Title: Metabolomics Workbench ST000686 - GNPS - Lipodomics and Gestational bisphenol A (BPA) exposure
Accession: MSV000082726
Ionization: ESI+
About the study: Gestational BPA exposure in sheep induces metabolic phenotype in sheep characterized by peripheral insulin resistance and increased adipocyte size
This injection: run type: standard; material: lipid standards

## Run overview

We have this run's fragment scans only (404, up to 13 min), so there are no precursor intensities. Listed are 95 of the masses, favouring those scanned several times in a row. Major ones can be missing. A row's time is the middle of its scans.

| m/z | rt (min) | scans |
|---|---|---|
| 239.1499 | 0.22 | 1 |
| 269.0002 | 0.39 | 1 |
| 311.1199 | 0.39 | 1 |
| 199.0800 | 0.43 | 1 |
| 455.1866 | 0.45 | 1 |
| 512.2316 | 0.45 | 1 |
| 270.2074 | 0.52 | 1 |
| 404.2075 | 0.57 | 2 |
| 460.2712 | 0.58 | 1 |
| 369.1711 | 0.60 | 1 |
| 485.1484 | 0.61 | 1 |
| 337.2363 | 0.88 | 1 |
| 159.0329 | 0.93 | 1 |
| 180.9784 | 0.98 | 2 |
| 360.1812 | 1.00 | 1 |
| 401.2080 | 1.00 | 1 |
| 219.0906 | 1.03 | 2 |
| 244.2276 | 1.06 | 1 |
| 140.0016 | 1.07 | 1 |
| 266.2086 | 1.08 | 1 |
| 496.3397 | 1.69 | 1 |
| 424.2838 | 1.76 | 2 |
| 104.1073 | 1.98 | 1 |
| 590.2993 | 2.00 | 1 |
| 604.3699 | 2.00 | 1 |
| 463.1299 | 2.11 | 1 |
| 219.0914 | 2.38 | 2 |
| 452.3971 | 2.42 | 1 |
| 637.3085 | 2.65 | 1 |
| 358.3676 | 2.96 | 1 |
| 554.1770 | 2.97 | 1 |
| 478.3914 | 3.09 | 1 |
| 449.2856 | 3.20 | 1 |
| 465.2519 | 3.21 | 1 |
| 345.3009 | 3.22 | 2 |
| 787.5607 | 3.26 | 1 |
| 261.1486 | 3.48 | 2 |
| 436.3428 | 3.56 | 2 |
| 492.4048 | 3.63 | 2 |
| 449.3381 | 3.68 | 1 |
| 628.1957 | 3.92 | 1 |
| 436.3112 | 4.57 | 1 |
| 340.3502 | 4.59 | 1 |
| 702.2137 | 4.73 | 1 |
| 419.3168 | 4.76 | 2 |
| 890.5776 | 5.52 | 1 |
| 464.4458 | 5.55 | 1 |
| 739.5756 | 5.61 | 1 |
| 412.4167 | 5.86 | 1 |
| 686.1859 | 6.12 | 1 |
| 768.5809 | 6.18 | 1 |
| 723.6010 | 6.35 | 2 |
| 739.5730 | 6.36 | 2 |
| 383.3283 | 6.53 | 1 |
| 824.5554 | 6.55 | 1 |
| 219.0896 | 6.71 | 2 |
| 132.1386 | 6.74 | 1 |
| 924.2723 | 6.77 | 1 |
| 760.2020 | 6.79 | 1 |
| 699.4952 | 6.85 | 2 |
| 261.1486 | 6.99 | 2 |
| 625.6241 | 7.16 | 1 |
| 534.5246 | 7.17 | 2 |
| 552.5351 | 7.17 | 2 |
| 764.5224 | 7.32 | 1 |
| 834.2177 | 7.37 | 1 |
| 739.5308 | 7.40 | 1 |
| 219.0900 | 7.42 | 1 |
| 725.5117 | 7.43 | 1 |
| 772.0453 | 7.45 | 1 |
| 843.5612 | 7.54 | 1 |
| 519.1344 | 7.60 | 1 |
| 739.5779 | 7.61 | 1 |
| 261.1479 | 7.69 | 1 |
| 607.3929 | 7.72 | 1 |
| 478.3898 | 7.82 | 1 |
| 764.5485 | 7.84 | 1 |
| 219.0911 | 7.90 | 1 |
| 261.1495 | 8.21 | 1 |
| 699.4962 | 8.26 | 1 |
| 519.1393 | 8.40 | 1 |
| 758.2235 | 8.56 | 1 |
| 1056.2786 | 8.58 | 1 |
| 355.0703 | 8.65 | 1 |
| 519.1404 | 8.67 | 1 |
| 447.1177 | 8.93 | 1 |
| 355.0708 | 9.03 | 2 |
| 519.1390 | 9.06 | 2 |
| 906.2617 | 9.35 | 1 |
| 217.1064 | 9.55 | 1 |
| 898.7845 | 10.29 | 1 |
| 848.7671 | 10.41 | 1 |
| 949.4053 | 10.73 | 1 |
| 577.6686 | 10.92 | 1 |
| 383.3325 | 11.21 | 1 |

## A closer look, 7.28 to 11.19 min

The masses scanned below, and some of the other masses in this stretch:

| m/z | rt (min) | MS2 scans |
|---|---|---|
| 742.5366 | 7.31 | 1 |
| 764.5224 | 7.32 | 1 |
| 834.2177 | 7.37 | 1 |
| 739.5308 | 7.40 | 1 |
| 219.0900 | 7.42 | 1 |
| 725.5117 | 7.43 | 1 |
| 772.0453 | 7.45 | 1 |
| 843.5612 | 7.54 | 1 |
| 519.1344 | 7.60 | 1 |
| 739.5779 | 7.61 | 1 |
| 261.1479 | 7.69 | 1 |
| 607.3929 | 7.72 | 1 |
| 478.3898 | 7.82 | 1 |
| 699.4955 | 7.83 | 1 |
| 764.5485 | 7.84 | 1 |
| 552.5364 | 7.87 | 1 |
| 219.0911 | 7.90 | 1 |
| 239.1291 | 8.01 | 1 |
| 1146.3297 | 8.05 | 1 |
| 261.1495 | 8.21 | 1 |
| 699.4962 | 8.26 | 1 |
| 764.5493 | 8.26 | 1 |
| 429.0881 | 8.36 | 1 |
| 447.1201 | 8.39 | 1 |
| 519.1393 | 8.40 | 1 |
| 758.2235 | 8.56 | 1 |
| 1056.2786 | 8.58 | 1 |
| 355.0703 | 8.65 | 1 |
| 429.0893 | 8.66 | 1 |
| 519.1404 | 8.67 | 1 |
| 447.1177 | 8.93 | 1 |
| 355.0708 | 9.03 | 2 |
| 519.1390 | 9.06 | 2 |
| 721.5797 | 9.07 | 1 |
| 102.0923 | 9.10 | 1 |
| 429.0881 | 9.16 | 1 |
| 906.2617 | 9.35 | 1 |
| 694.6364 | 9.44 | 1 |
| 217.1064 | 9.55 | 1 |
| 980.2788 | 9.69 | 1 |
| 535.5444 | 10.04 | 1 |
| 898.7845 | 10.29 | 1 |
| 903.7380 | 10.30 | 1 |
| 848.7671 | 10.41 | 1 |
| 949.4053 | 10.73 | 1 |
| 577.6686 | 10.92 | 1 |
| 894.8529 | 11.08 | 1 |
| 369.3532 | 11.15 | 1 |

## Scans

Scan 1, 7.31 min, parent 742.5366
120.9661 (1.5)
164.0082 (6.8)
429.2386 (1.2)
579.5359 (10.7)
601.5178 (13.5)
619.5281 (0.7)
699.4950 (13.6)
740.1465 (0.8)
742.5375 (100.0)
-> Precursor loses C2H8NO4P to 601.5178. A weak lead: PE 34:0, C39H78NO8P, [M+Na]+. Confidence 0.57.

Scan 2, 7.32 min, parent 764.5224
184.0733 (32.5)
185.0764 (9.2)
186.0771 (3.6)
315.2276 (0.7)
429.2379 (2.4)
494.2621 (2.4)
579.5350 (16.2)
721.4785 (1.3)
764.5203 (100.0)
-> Elutes with scan 1, and the two masses fit one molecule, C39H78NO8P, as [M+Na]+ there and [M+2Na-H]+ here. Going by this scan only: Precursor ion composition C43H75NO8P+; no structure assigned.

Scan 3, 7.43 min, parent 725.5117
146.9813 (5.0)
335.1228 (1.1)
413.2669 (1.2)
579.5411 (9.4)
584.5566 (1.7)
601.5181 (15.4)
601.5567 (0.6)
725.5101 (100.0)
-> Tentative composition C39H75NaO8P+. Another ion of the same compound would help confirm this. Confidence 0.68.

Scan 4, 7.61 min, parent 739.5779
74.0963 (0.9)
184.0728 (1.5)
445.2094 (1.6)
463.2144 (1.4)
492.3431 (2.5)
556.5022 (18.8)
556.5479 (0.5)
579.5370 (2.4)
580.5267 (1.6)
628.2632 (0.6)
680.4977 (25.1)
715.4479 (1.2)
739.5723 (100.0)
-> Precursor loses C3H9N to 680.4977. Probably SM 35:1;O2, C40H81N2O6P, as [M+Na]+. Confidence 0.86.

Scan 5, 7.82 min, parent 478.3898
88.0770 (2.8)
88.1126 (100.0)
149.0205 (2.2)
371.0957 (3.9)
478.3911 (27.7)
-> Tentative composition C29H52NO4+. Confidence 0.69. Class: Steroids and steroid derivatives.

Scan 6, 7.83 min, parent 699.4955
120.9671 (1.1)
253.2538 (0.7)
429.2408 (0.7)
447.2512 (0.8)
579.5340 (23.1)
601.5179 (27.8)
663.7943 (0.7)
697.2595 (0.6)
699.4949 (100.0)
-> Precursor loses H3PO4 to 601.5179. Probably PA 34:0, C37H73O8P, as [M+Na]+. Another ion of the same compound would help confirm this. Confidence 0.82.

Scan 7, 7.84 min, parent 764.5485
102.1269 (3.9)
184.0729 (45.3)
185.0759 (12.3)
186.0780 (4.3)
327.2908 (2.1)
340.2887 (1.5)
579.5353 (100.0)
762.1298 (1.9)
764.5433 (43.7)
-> [M+H]+ of PS 34:0, C40H78NO10P (rule-based lipid annotation).

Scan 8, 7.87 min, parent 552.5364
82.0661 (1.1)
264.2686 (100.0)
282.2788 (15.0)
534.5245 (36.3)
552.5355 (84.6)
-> Likely formula C35H69NO3 ([M+H]+, ion C35H70NO3+). Confidence 1.00.

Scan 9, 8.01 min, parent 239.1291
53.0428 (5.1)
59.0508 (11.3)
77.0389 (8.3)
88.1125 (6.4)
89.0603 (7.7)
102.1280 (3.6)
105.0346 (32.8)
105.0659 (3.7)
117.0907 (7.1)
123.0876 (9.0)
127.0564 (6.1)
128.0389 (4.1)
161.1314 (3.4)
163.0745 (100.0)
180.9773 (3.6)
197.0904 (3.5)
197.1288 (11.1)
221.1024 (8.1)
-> Likely formula C13H18O4 ([M+H]+, ion C13H19O4+). Confidence 0.93.
Chance of each structure for C13H18O4 [M+H]+: 1-(2-hydroxypropoxy)propan-2-yl benzoate, CC(O)COCC(C)OC(=O)c1ccccc1, p=0.09 | 1-(1-hydroxypropan-2-yloxy)propan-2-yl benzoate, CC(CO)OCC(C)OC(=O)c1ccccc1, p=0.05 | 2-(2-hydroxypropoxy)propyl benzoate, CC(O)COC(C)COC(=O)c1ccccc1, p=0.03 | 3-(3-hydroxypropoxy)propyl benzoate, O=C(OCCCOCCCO)c1ccccc1, p=0.03 | other, p=0.80

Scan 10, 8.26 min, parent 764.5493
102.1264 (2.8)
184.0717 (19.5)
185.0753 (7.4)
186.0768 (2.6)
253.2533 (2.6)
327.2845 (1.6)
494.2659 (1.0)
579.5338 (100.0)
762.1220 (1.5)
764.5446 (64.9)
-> Lipid: PS 34:0 (C40H78NO10P, [M+H]+).

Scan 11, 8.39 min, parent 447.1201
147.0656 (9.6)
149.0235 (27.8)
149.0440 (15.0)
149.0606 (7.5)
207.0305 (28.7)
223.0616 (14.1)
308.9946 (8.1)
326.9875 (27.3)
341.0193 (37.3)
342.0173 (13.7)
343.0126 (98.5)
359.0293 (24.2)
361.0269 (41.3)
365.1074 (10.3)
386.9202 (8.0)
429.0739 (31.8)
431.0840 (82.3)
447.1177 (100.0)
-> Likely metal adduct ion. Confidence 0.56.

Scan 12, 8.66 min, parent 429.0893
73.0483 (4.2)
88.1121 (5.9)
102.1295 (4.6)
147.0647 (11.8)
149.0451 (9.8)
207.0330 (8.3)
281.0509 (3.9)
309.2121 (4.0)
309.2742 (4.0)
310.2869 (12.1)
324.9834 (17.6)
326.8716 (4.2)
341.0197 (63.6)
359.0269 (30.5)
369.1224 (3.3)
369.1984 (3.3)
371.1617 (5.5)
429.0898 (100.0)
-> Likely siloxane background ion. Confidence 0.95.

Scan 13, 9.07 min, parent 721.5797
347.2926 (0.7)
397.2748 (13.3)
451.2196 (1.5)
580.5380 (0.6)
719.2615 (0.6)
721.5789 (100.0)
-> [M+Na]+ of C45H78O5; a weak lead is CCCCCCCCCC=CCCCCCCCCCC(=O)OC1CCC2(C)C(CCC3C2CC(O)C2(C)C(C(C)CCC(=O)O)CCC32)C1 or something close to it. Confidence 0.67.

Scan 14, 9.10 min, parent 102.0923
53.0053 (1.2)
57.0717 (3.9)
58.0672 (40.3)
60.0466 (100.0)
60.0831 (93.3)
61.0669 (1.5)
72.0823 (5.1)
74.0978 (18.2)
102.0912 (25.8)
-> Precursor loses CO to 74.0978. Tentative composition C5H12NO+.

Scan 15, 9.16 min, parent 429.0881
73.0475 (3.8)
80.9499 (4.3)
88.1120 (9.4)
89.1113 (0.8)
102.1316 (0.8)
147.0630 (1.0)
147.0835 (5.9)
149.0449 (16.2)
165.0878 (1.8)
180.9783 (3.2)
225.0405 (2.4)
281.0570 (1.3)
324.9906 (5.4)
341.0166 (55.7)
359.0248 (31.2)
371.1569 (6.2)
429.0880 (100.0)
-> Likely siloxane background ion. Confidence 0.95.

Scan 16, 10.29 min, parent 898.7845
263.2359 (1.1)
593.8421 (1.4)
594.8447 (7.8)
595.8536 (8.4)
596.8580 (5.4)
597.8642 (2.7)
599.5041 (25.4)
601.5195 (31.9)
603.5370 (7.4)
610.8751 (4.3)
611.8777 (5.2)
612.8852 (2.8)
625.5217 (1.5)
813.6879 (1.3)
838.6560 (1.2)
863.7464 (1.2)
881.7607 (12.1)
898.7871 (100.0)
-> Assigned ions: 601.5195 C39H69O4+, 599.5041 C39H67O4+. [M+NH4]+ of TG 54:5, C57H100O6 (rule-based lipid annotation).

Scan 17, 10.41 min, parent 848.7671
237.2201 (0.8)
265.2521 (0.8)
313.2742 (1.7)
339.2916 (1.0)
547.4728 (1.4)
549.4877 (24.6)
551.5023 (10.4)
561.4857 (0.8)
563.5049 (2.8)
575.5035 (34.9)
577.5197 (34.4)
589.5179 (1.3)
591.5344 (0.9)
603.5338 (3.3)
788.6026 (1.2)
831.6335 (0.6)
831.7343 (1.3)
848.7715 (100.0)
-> Tentative composition C53H102NO6+.

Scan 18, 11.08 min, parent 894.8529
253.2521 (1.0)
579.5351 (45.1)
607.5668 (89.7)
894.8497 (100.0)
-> Assigned product ions: 607.5668 C39H75O4+, 579.5351 C37H71O4+. Likely formula C56H108O6 ([M+NH4]+, ion C56H112NO6+). Confidence 0.99. Class: Glycerolipids.

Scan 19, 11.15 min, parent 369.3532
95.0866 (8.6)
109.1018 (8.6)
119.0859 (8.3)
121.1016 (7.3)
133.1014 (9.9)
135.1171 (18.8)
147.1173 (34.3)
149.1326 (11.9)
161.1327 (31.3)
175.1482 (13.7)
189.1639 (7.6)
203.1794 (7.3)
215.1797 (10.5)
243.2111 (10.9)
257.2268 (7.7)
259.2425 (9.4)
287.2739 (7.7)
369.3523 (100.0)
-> Ion formula C27H45+; adduct and structure open. Confidence 1.00. Class: Steroids and steroid derivatives.

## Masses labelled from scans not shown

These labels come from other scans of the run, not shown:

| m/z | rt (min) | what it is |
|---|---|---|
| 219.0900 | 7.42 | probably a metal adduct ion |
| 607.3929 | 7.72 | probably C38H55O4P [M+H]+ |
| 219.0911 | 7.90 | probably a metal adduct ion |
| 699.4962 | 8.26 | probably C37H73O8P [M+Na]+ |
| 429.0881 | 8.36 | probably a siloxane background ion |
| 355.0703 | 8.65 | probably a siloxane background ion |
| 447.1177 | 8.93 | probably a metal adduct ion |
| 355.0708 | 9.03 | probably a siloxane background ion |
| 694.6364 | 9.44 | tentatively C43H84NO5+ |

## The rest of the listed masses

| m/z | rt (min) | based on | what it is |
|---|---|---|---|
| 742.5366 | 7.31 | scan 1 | tentatively PE 34:0, C39H78NO8P [M+Na]+ |
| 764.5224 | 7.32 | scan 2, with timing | C43H75NO8P+, though it may just be [M+2Na-H]+ of the molecule that gives 742.5366 (tentatively PE 34:0) |
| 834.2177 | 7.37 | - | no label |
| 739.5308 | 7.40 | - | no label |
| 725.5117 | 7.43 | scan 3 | tentatively C39H75NaO8P+ |
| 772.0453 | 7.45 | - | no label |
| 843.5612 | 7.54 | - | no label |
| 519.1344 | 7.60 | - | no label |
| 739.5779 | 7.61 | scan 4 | likely SM 35:1;O2, C40H81N2O6P [M+Na]+ |
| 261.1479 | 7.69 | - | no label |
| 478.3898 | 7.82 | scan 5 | tentatively C29H52NO4+ |
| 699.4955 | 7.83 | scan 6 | likely PA 34:0, C37H73O8P [M+Na]+ |
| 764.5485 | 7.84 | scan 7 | PS 34:0, C40H78NO10P [M+H]+ |
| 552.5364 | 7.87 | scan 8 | probably C35H69NO3 [M+H]+ |
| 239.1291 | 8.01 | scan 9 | probably C13H18O4 [M+H]+ |
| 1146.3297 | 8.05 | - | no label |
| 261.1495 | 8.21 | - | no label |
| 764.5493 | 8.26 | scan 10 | PS 34:0, C40H78NO10P [M+H]+ |
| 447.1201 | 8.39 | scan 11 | probably a metal adduct ion |
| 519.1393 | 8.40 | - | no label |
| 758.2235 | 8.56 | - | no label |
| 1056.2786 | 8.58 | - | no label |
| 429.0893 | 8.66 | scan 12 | probably a siloxane background ion |
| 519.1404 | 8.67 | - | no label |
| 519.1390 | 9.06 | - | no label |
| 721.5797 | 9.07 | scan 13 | tentatively CCCCCCCCCC=CCCCCCCCCCC(=O)OC1CCC2(C)C(CCC3C2CC(O)C2(C)C(C(C)CCC(=O)O)CCC32)C1 or an isomer, C45H78O5 [M+Na]+ |
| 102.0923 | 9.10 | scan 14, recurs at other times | tentatively C5H12NO+ (perhaps background, or a peak's tail) |
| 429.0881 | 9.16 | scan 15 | probably a siloxane background ion |
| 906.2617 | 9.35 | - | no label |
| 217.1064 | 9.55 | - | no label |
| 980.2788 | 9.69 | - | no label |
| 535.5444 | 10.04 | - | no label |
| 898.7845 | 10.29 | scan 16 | TG 54:5, C57H100O6 [M+NH4]+ |
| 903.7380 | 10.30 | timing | probably [M+Na]+ of the molecule that gives 898.7845 (TG 54:5) |
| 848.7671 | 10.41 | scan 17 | tentatively C53H102NO6+ |
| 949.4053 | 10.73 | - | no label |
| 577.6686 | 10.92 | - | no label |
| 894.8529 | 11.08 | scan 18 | probably C56H108O6 [M+NH4]+ |
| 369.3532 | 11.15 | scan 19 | C27H45+ |

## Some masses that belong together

- At 10.29 min, 2 masses probably come from one molecule, TG 54:5 (C57H100O6): 898.7845 [M+NH4]+ and 903.7380 [M+Na]+.